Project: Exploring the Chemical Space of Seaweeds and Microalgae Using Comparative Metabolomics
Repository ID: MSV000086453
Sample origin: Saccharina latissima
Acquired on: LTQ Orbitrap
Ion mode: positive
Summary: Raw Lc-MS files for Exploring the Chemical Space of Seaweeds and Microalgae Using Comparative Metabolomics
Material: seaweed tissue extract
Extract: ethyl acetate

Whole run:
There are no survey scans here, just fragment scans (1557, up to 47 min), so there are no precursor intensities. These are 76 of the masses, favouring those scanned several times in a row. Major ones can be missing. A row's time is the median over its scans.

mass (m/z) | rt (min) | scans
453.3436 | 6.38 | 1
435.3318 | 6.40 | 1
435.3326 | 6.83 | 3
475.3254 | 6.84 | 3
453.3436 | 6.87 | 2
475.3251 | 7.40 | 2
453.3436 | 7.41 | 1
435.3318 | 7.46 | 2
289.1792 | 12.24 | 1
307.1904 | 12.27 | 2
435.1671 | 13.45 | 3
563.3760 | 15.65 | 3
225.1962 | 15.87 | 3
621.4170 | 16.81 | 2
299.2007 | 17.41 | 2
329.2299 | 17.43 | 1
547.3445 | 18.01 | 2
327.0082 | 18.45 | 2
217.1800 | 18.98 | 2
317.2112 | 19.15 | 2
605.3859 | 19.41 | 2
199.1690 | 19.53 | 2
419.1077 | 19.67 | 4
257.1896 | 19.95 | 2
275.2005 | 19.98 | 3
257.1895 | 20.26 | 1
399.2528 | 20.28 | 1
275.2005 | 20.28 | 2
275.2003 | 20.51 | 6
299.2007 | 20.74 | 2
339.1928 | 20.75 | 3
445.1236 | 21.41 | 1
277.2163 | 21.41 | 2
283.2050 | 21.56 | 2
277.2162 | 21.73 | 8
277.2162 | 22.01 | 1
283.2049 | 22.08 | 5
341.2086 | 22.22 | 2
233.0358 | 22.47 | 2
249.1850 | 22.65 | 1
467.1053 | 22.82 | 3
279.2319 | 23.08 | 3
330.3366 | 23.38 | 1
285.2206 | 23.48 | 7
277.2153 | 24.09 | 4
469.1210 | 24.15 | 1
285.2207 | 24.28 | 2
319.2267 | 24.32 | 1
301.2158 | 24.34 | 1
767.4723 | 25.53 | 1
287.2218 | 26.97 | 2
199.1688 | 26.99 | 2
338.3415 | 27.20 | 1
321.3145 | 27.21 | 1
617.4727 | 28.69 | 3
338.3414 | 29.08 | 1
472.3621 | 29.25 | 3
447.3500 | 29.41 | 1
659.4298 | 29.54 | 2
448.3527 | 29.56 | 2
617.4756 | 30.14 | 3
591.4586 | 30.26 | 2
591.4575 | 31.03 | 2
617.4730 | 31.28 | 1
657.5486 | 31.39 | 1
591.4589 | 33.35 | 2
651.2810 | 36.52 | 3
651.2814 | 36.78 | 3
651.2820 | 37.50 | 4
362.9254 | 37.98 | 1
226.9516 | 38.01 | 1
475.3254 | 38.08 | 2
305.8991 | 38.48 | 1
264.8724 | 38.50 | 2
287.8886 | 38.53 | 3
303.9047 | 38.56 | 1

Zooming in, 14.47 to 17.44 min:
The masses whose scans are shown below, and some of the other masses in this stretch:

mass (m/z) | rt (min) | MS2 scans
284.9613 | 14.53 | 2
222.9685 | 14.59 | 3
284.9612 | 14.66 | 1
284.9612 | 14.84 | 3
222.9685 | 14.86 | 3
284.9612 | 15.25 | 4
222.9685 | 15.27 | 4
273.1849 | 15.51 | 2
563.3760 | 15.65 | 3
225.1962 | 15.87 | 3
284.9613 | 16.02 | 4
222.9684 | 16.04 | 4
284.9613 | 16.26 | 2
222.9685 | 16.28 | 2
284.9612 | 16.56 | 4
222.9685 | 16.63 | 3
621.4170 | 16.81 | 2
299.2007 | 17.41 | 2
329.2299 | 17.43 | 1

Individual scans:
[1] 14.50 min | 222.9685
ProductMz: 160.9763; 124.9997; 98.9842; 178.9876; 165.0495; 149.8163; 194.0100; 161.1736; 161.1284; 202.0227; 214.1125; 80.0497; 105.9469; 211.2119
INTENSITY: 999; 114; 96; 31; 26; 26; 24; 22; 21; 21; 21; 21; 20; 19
Ion formula C4H10Cl2O4P+; adduct and structure open. May be an in-source fragment.

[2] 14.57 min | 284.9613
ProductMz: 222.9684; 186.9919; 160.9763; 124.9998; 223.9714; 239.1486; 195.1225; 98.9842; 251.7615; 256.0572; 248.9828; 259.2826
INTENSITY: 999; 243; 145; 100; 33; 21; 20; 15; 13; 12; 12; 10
Tris(2-chloroethyl) phosphate, C6H12Cl3O4P, [M+H]+, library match (level 2). SMILES O=P(OCCCl)(OCCCl)OCCCl. (Organic acids and derivatives > Organic phosphoric acids and derivatives)

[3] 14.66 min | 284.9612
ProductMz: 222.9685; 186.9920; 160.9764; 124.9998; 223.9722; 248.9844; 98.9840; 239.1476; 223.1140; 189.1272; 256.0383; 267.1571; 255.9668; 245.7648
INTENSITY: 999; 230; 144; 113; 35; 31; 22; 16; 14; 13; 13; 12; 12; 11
Putatively Tris(2-chloroethyl) phosphate (C6H12Cl3O4P, [M+H]+): O=P(OCCCl)(OCCCl)OCCCl. Belongs to Organic acids and derivatives / Organic phosphoric acids and derivatives.
Peak formulas, by exact mass:
- 248.9844 C6H12Cl2O4P+

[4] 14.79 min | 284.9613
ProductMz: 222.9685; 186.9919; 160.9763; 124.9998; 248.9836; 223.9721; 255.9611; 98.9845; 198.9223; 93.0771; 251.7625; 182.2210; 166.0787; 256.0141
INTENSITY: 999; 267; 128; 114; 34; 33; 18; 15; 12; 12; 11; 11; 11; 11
Tris(2-chloroethyl) phosphate, C6H12Cl3O4P, [M+H]+, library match (level 2). SMILES O=P(OCCCl)(OCCCl)OCCCl. Belongs to Organic acids and derivatives / Organic phosphoric acids and derivatives.
Peak formulas, by exact mass:
- 248.9836 C6H12Cl2O4P+

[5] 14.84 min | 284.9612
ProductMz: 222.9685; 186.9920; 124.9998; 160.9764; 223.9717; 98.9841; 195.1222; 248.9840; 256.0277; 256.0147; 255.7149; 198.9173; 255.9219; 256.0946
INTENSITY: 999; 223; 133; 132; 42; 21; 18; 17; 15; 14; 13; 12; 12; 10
[M+H]+, C6H12Cl3O4P, O=P(OCCCl)(OCCCl)OCCCl, Tris(2-chloroethyl) phosphate [level 2]. Class: Organic acids and derivatives / Organic phosphoric acids and derivatives.
Peak formulas, by exact mass:
- 248.9840 C6H12Cl2O4P+

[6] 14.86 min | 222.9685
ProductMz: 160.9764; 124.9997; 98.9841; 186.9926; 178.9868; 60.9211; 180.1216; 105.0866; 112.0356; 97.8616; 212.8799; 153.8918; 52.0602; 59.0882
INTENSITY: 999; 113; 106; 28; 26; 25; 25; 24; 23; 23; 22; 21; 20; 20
Ion formula C4H10Cl2O4P+; adduct and structure open. May be an in-source fragment.

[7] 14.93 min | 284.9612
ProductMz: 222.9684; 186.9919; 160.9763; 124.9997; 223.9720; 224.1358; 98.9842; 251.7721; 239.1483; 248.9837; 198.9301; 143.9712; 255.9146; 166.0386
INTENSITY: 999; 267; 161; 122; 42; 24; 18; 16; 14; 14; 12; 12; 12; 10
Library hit: Tris(2-chloroethyl) phosphate; C6H12Cl3O4P; [M+H]+; O=P(OCCCl)(OCCCl)OCCCl. Belongs to Organic acids and derivatives > Organic phosphoric acids and derivatives.
Peak formulas, by exact mass:
- 248.9837 C6H12Cl2O4P+

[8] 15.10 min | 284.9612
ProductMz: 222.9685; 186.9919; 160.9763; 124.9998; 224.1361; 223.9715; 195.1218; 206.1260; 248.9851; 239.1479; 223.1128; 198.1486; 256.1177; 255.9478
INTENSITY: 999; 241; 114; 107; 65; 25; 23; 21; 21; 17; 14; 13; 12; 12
Tris(2-chloroethyl) phosphate, C6H12Cl3O4P, [M+H]+, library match (level 2). SMILES O=P(OCCCl)(OCCCl)OCCCl. Compound class: Organic phosphoric acids and derivatives.
Peak formulas, by exact mass:
- 248.9851 C6H12Cl2O4P+

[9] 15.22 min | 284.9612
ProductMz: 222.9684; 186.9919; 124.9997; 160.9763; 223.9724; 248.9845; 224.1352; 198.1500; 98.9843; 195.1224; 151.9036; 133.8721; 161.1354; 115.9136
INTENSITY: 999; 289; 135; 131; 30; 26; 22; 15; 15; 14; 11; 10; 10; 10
[M+H]+ of Tris(2-chloroethyl) phosphate (C6H12Cl3O4P); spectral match. O=P(OCCCl)(OCCCl)OCCCl. Compound class: Organic acids and derivatives > Organic phosphoric acids and derivatives.
Peak formulas, by exact mass:
- 248.9845 C6H12Cl2O4P+

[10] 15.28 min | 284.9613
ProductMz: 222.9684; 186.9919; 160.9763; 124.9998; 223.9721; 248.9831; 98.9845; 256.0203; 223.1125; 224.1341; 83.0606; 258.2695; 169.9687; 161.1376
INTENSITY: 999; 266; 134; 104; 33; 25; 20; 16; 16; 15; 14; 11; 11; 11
C6H12Cl3O4P, seen as [M+H]+. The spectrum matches Tris(2-chloroethyl) phosphate, O=P(OCCCl)(OCCCl)OCCCl (MSI level 2). Compound class: Organic acids and derivatives / Organic phosphoric acids and derivatives.

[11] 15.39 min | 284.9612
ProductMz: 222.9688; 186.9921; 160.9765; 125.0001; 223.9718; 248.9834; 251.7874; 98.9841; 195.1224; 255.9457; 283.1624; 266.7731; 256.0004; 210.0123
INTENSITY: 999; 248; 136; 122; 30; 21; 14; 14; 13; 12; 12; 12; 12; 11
Putatively Tris(2-chloroethyl) phosphate (C6H12Cl3O4P, [M+H]+): O=P(OCCCl)(OCCCl)OCCCl. Class: Organic phosphoric acids and derivatives.

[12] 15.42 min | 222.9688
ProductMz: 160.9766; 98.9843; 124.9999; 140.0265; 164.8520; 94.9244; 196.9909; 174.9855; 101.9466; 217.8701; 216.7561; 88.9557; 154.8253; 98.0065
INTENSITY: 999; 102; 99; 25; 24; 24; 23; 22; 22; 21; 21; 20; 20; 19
Ion formula C4H10Cl2O4P+; adduct and structure open. May be an in-source fragment.

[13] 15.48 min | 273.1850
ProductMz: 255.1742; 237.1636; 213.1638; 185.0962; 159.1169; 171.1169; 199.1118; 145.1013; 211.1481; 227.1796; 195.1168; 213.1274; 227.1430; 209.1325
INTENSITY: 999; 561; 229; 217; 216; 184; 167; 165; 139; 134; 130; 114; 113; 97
Ion formula C18H25O2+; adduct and structure open.
Peak formulas, by exact mass:
- 255.1742 C18H23O+
- 237.1636 C18H21+
- 227.1796 C17H23+
- 227.1430 C16H19O+
- 213.1638 C16H21+
- 213.1274 C15H17O+
- 211.1481 C16H19+
- 209.1325 C16H17+
- 199.1118 C14H15O+
- 195.1168 C15H15+
- 185.0962 C13H13O+
- 171.1169 C13H15+
- 159.1169 C12H15+
- 145.1013 C11H13+

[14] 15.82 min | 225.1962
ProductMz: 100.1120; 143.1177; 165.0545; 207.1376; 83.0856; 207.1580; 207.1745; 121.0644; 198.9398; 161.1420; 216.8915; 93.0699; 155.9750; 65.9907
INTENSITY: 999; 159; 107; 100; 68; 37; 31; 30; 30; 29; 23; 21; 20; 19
Dicyclohexylurea, O=C(NC1CCCCC1)NC1CCCCC1; C13H24N2O, [M+H]+. No standard was run. Class: Organic carbonic acids and derivatives.
Peak formulas, by exact mass:
- 143.1177 C7H15N2O+ (piece *NC(=O)NC1CCCCC1)
- 100.1120 C6H14N+ (piece *NC1CCCCC1)
- 83.0856 C6H11+ (piece *C1CCCCC1)
Structure candidates for C13H24N2O [M+H]+, most likely first:
- Dicyclohexylurea, O=C(NC1CCCCC1)NC1CCCCC1 0.95
- something else 0.05

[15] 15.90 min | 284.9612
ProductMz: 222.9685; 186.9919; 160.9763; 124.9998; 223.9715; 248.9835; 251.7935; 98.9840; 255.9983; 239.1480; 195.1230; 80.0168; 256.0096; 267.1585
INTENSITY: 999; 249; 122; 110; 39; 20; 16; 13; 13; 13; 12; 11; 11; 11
Neutral formula C6H12Cl3O4P ([M+H]+); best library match Tris(2-chloroethyl) phosphate, SMILES O=P(OCCCl)(OCCCl)OCCCl. Belongs to Organic phosphoric acids and derivatives.
Peak formulas, by exact mass:
- 248.9835 C6H12Cl2O4P+

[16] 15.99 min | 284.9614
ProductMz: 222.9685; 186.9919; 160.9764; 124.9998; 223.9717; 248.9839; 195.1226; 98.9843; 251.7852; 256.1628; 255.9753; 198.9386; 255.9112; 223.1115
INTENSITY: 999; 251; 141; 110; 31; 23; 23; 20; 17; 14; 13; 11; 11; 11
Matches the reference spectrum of Tris(2-chloroethyl) phosphate. Formula C6H12Cl3O4P, ion [M+H]+, structure O=P(OCCCl)(OCCCl)OCCCl. Compound class: Organic phosphoric acids and derivatives.
Peak formulas, by exact mass:
- 248.9839 C6H12Cl2O4P+

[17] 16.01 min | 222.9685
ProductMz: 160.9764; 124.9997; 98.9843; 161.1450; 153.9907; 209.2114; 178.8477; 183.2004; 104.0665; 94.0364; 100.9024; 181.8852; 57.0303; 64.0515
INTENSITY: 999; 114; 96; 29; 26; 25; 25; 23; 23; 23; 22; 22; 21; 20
Ion formula C4H10Cl2O4P+; adduct and structure open. May be an in-source fragment.

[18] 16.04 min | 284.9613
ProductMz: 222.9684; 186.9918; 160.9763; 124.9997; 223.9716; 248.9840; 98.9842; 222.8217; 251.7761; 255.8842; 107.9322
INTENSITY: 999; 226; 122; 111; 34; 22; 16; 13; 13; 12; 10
C6H12Cl3O4P, seen as [M+H]+. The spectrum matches Tris(2-chloroethyl) phosphate, O=P(OCCCl)(OCCCl)OCCCl (MSI level 2). Class: Organic phosphoric acids and derivatives.
Peak formulas, by exact mass:
- 248.9840 C6H12Cl2O4P+

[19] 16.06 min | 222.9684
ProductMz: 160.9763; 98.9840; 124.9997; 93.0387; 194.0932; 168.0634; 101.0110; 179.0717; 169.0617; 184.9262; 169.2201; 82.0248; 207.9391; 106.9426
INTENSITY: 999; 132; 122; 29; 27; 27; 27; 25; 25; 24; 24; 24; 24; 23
Ion formula C4H10Cl2O4P+; adduct and structure open. May be an in-source fragment.

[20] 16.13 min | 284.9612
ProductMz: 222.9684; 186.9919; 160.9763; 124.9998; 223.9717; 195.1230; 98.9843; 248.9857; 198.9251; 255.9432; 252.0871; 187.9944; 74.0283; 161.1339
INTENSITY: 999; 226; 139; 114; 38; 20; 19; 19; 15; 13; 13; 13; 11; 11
[M+H]+, C6H12Cl3O4P, ClCCOP(=O)(OCCCl)OCCCl, Tris(2-chloroethyl) phosphate [level 2]. Belongs to Organic acids and derivatives > Organic phosphoric acids and derivatives.

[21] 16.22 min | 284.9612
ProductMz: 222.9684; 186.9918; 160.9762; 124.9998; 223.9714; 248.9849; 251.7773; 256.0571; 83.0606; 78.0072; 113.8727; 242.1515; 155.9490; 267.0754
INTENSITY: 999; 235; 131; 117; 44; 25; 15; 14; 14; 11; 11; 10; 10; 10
C6H12Cl3O4P, seen as [M+H]+. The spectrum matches Tris(2-chloroethyl) phosphate, O=P(OCCCl)(OCCCl)OCCCl (MSI level 2). Class: Organic acids and derivatives > Organic phosphoric acids and derivatives.
Peak formulas, by exact mass:
- 248.9849 C6H12Cl2O4P+

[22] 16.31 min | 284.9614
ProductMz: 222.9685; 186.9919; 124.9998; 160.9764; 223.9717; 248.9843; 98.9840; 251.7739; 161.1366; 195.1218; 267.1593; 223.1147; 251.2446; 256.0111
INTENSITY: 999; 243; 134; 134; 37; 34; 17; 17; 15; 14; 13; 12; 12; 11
C6H12Cl3O4P, seen as [M+H]+. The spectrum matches Tris(2-chloroethyl) phosphate, O=P(OCCCl)(OCCCl)OCCCl (MSI level 2). Compound class: Organic phosphoric acids and derivatives.
Peak formulas, by exact mass:
- 248.9843 C6H12Cl2O4P+

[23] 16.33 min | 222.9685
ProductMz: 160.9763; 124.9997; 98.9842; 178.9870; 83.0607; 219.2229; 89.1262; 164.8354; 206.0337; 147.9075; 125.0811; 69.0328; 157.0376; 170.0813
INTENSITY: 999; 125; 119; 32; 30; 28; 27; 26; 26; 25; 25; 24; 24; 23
Ion formula C4H10Cl2O4P+; adduct and structure open. May be an in-source fragment.

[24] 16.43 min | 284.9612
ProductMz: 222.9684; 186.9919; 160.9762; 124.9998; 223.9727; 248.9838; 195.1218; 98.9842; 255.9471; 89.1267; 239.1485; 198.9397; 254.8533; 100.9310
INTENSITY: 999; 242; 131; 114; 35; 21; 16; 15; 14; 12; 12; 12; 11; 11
[M+H]+, C6H12Cl3O4P, O=P(OCCCl)(OCCCl)OCCCl, Tris(2-chloroethyl) phosphate [level 2]. (Organic acids and derivatives / Organic phosphoric acids and derivatives).
Peak formulas, by exact mass:
- 248.9838 C6H12Cl2O4P+

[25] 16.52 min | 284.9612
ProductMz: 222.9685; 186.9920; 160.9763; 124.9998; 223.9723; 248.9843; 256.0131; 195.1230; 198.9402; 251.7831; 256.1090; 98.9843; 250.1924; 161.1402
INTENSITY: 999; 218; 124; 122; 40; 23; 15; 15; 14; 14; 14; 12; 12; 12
Neutral formula C6H12Cl3O4P ([M+H]+); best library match Tris(2-chloroethyl) phosphate, SMILES O=P(OCCCl)(OCCCl)OCCCl. Compound class: Organic phosphoric acids and derivatives.
Peak formulas, by exact mass:
- 248.9843 C6H12Cl2O4P+

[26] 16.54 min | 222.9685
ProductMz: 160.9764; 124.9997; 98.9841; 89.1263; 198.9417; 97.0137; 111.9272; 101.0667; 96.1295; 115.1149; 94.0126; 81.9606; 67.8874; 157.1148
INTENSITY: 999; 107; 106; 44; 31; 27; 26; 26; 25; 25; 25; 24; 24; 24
Ion formula C4H10Cl2O4P+; adduct and structure open. May be an in-source fragment.

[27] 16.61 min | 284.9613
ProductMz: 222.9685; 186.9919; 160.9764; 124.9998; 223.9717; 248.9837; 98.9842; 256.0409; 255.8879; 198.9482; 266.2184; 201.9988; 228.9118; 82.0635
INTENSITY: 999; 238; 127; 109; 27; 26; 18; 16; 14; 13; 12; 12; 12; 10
Neutral formula C6H12Cl3O4P ([M+H]+); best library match Tris(2-chloroethyl) phosphate, SMILES O=P(OCCCl)(OCCCl)OCCCl. (Organic acids and derivatives > Organic phosphoric acids and derivatives).
Peak formulas, by exact mass:
- 248.9837 C6H12Cl2O4P+

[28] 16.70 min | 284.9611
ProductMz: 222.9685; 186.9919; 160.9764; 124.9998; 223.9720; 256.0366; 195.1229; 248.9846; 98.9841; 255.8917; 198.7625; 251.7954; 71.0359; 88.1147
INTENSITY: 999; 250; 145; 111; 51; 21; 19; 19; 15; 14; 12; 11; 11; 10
C6H12Cl3O4P, seen as [M+H]+. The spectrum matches Tris(2-chloroethyl) phosphate, O=P(OCCCl)(OCCCl)OCCCl (MSI level 2). Belongs to Organic acids and derivatives / Organic phosphoric acids and derivatives.
Peak formulas, by exact mass:
- 248.9846 C6H12Cl2O4P+

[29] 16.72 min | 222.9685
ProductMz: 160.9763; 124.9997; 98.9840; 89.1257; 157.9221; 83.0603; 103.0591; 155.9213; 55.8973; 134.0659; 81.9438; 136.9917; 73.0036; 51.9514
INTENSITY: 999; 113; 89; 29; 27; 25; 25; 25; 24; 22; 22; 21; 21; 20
Ion formula C4H10Cl2O4P+; adduct and structure open. May be an in-source fragment.

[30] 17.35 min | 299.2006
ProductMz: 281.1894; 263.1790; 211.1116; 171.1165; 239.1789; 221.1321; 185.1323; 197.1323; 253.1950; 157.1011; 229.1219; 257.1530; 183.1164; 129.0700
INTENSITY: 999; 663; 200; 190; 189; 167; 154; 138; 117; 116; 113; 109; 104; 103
Ion formula C20H27O2+; adduct and structure open.
Peak formulas, by exact mass:
- 281.1894 C20H25O+
- 263.1790 C20H23+
- 257.1530 C17H21O2+
- 253.1950 C19H25+
- 239.1789 C18H23+
- 229.1219 C15H17O2+
- 221.1321 C17H17+
- 211.1116 C15H15O+
- 197.1323 C15H17+
- 185.1323 C14H17+
- 183.1164 C14H15+
- 171.1165 C13H15+
- 157.1011 C12H13+
- 129.0700 C10H9+

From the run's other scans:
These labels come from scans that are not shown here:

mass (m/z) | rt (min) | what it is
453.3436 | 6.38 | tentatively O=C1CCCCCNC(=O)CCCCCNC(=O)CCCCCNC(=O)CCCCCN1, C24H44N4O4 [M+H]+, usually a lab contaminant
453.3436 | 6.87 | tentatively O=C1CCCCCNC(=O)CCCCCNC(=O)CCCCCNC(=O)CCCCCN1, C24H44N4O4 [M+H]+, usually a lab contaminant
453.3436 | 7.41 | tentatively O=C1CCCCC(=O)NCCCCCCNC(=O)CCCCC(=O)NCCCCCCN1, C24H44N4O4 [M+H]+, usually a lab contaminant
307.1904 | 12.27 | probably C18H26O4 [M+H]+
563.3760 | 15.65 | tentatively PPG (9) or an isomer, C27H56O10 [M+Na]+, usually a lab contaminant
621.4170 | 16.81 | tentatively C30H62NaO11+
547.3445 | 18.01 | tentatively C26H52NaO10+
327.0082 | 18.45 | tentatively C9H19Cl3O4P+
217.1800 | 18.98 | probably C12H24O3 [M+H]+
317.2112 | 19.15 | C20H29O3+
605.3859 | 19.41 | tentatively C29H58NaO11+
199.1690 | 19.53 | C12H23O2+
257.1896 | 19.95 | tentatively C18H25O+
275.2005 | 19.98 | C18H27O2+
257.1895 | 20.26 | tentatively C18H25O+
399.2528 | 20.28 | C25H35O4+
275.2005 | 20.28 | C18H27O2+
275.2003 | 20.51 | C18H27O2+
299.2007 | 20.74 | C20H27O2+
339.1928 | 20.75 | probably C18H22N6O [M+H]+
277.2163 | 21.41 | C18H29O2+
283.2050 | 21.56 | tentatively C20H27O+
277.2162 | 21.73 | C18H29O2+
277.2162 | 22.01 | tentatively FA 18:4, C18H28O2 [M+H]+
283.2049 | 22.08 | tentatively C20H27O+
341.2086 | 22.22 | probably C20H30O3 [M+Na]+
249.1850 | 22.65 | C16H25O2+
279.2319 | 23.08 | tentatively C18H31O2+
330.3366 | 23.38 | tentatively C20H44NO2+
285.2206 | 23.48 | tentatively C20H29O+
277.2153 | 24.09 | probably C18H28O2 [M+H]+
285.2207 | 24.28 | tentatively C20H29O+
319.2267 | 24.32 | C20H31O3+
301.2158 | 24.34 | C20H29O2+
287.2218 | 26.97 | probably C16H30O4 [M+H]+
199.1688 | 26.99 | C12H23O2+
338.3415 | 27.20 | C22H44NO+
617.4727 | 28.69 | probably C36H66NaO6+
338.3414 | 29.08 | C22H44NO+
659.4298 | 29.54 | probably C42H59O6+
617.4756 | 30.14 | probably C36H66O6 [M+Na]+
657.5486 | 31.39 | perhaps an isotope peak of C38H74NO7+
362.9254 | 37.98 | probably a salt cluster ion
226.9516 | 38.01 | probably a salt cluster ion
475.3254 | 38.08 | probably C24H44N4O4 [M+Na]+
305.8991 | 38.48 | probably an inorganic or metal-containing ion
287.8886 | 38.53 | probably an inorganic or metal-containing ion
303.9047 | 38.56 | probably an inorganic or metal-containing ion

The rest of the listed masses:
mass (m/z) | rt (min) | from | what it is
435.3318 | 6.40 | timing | probably [M+H-H2O]+ of the molecule that gives 453.3436 (tentatively O=C1CCCCCNC(=O)CCCCCNC(=O)CCCCCNC(=O)CCCCCN1), usually a lab contaminant
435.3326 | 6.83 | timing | probably [M+H-H2O]+ of the molecule that gives 453.3436 (tentatively O=C1CCCCCNC(=O)CCCCCNC(=O)CCCCCNC(=O)CCCCCN1), usually a lab contaminant
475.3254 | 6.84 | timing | probably [M+Na]+ of the molecule that gives 453.3436 (tentatively O=C1CCCCCNC(=O)CCCCCNC(=O)CCCCCNC(=O)CCCCCN1), usually a lab contaminant
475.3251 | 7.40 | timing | probably [M+Na]+ of the molecule that gives 453.3436 (tentatively O=C1CCCCC(=O)NCCCCCCNC(=O)CCCCC(=O)NCCCCCCN1), usually a lab contaminant
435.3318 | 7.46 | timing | probably [M+H-H2O]+ of the molecule that gives 453.3436 (tentatively O=C1CCCCC(=O)NCCCCCCNC(=O)CCCCC(=O)NCCCCCCN1), usually a lab contaminant
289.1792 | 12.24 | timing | probably [M+H-H2O]+ of the molecule that gives 307.1904 (C18H26O4)
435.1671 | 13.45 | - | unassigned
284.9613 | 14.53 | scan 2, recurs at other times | putatively Tris(2-chloroethyl) phosphate, C6H12Cl3O4P [M+H]+, usually a lab contaminant (perhaps background, or a peak's tail)
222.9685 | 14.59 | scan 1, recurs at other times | probably C4H10Cl2O4P+ (perhaps background, or a peak's tail)
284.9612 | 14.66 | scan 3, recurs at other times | putatively Tris(2-chloroethyl) phosphate, C6H12Cl3O4P [M+H]+, usually a lab contaminant (perhaps background, or a peak's tail)
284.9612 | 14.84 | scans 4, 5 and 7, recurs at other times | putatively Tris(2-chloroethyl) phosphate, C6H12Cl3O4P [M+H]+, usually a lab contaminant (perhaps background, or a peak's tail)
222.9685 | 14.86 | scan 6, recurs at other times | probably C4H10Cl2O4P+ (perhaps background, or a peak's tail)
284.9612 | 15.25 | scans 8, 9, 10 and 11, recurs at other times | putatively Tris(2-chloroethyl) phosphate, C6H12Cl3O4P [M+H]+, usually a lab contaminant (perhaps background, or a peak's tail)
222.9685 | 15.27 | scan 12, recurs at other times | probably C4H10Cl2O4P+ (perhaps background, or a peak's tail)
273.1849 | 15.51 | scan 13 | C18H25O2+
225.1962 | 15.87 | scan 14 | Dicyclohexylurea, C13H24N2O [M+H]+, usually a lab contaminant
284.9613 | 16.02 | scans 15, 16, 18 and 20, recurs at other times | putatively Tris(2-chloroethyl) phosphate, C6H12Cl3O4P [M+H]+, usually a lab contaminant (perhaps background, or a peak's tail)
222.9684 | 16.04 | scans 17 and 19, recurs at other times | probably C4H10Cl2O4P+ (perhaps background, or a peak's tail)
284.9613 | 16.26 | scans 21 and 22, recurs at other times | putatively Tris(2-chloroethyl) phosphate, C6H12Cl3O4P [M+H]+, usually a lab contaminant (perhaps background, or a peak's tail)
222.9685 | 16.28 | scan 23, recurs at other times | probably C4H10Cl2O4P+ (perhaps background, or a peak's tail)
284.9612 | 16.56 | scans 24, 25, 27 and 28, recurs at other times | putatively Tris(2-chloroethyl) phosphate, C6H12Cl3O4P [M+H]+, usually a lab contaminant (perhaps background, or a peak's tail)
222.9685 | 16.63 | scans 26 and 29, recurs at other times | probably C4H10Cl2O4P+ (perhaps background, or a peak's tail)
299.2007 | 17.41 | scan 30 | C20H27O2+
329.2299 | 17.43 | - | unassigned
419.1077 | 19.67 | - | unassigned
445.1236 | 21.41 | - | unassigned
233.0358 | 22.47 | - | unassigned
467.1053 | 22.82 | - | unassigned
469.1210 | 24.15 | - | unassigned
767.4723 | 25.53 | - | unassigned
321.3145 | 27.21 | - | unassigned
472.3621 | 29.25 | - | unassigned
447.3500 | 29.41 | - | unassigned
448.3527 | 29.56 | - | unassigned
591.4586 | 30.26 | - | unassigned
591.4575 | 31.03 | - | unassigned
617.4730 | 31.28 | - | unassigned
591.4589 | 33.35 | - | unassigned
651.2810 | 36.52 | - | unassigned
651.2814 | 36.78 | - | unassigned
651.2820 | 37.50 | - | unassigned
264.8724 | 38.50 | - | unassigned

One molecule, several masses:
- At 6.38 min, 2 masses probably come from one molecule, tentatively O=C1CCCCCNC(=O)CCCCCNC(=O)CCCCCNC(=O)CCCCCN1 (C24H44N4O4), usually a lab contaminant: 453.3436 [M+H]+ and 435.3318 [M+H-H2O]+.
- At 6.87 min, 3 masses probably come from one molecule, tentatively O=C1CCCCCNC(=O)CCCCCNC(=O)CCCCCNC(=O)CCCCCN1 (C24H44N4O4), usually a lab contaminant: 453.3436 [M+H]+, 475.3254 [M+Na]+ and 435.3326 [M+H-H2O]+.
- At 7.41 min, 3 masses probably come from one molecule, tentatively O=C1CCCCC(=O)NCCCCCCNC(=O)CCCCC(=O)NCCCCCCN1 (C24H44N4O4), usually a lab contaminant: 453.3436 [M+H]+, 475.3251 [M+Na]+ and 435.3318 [M+H-H2O]+.
- At 12.27 min, 2 masses probably come from one molecule, C18H26O4: 307.1904 [M+H]+ and 289.1792 [M+H-H2O]+.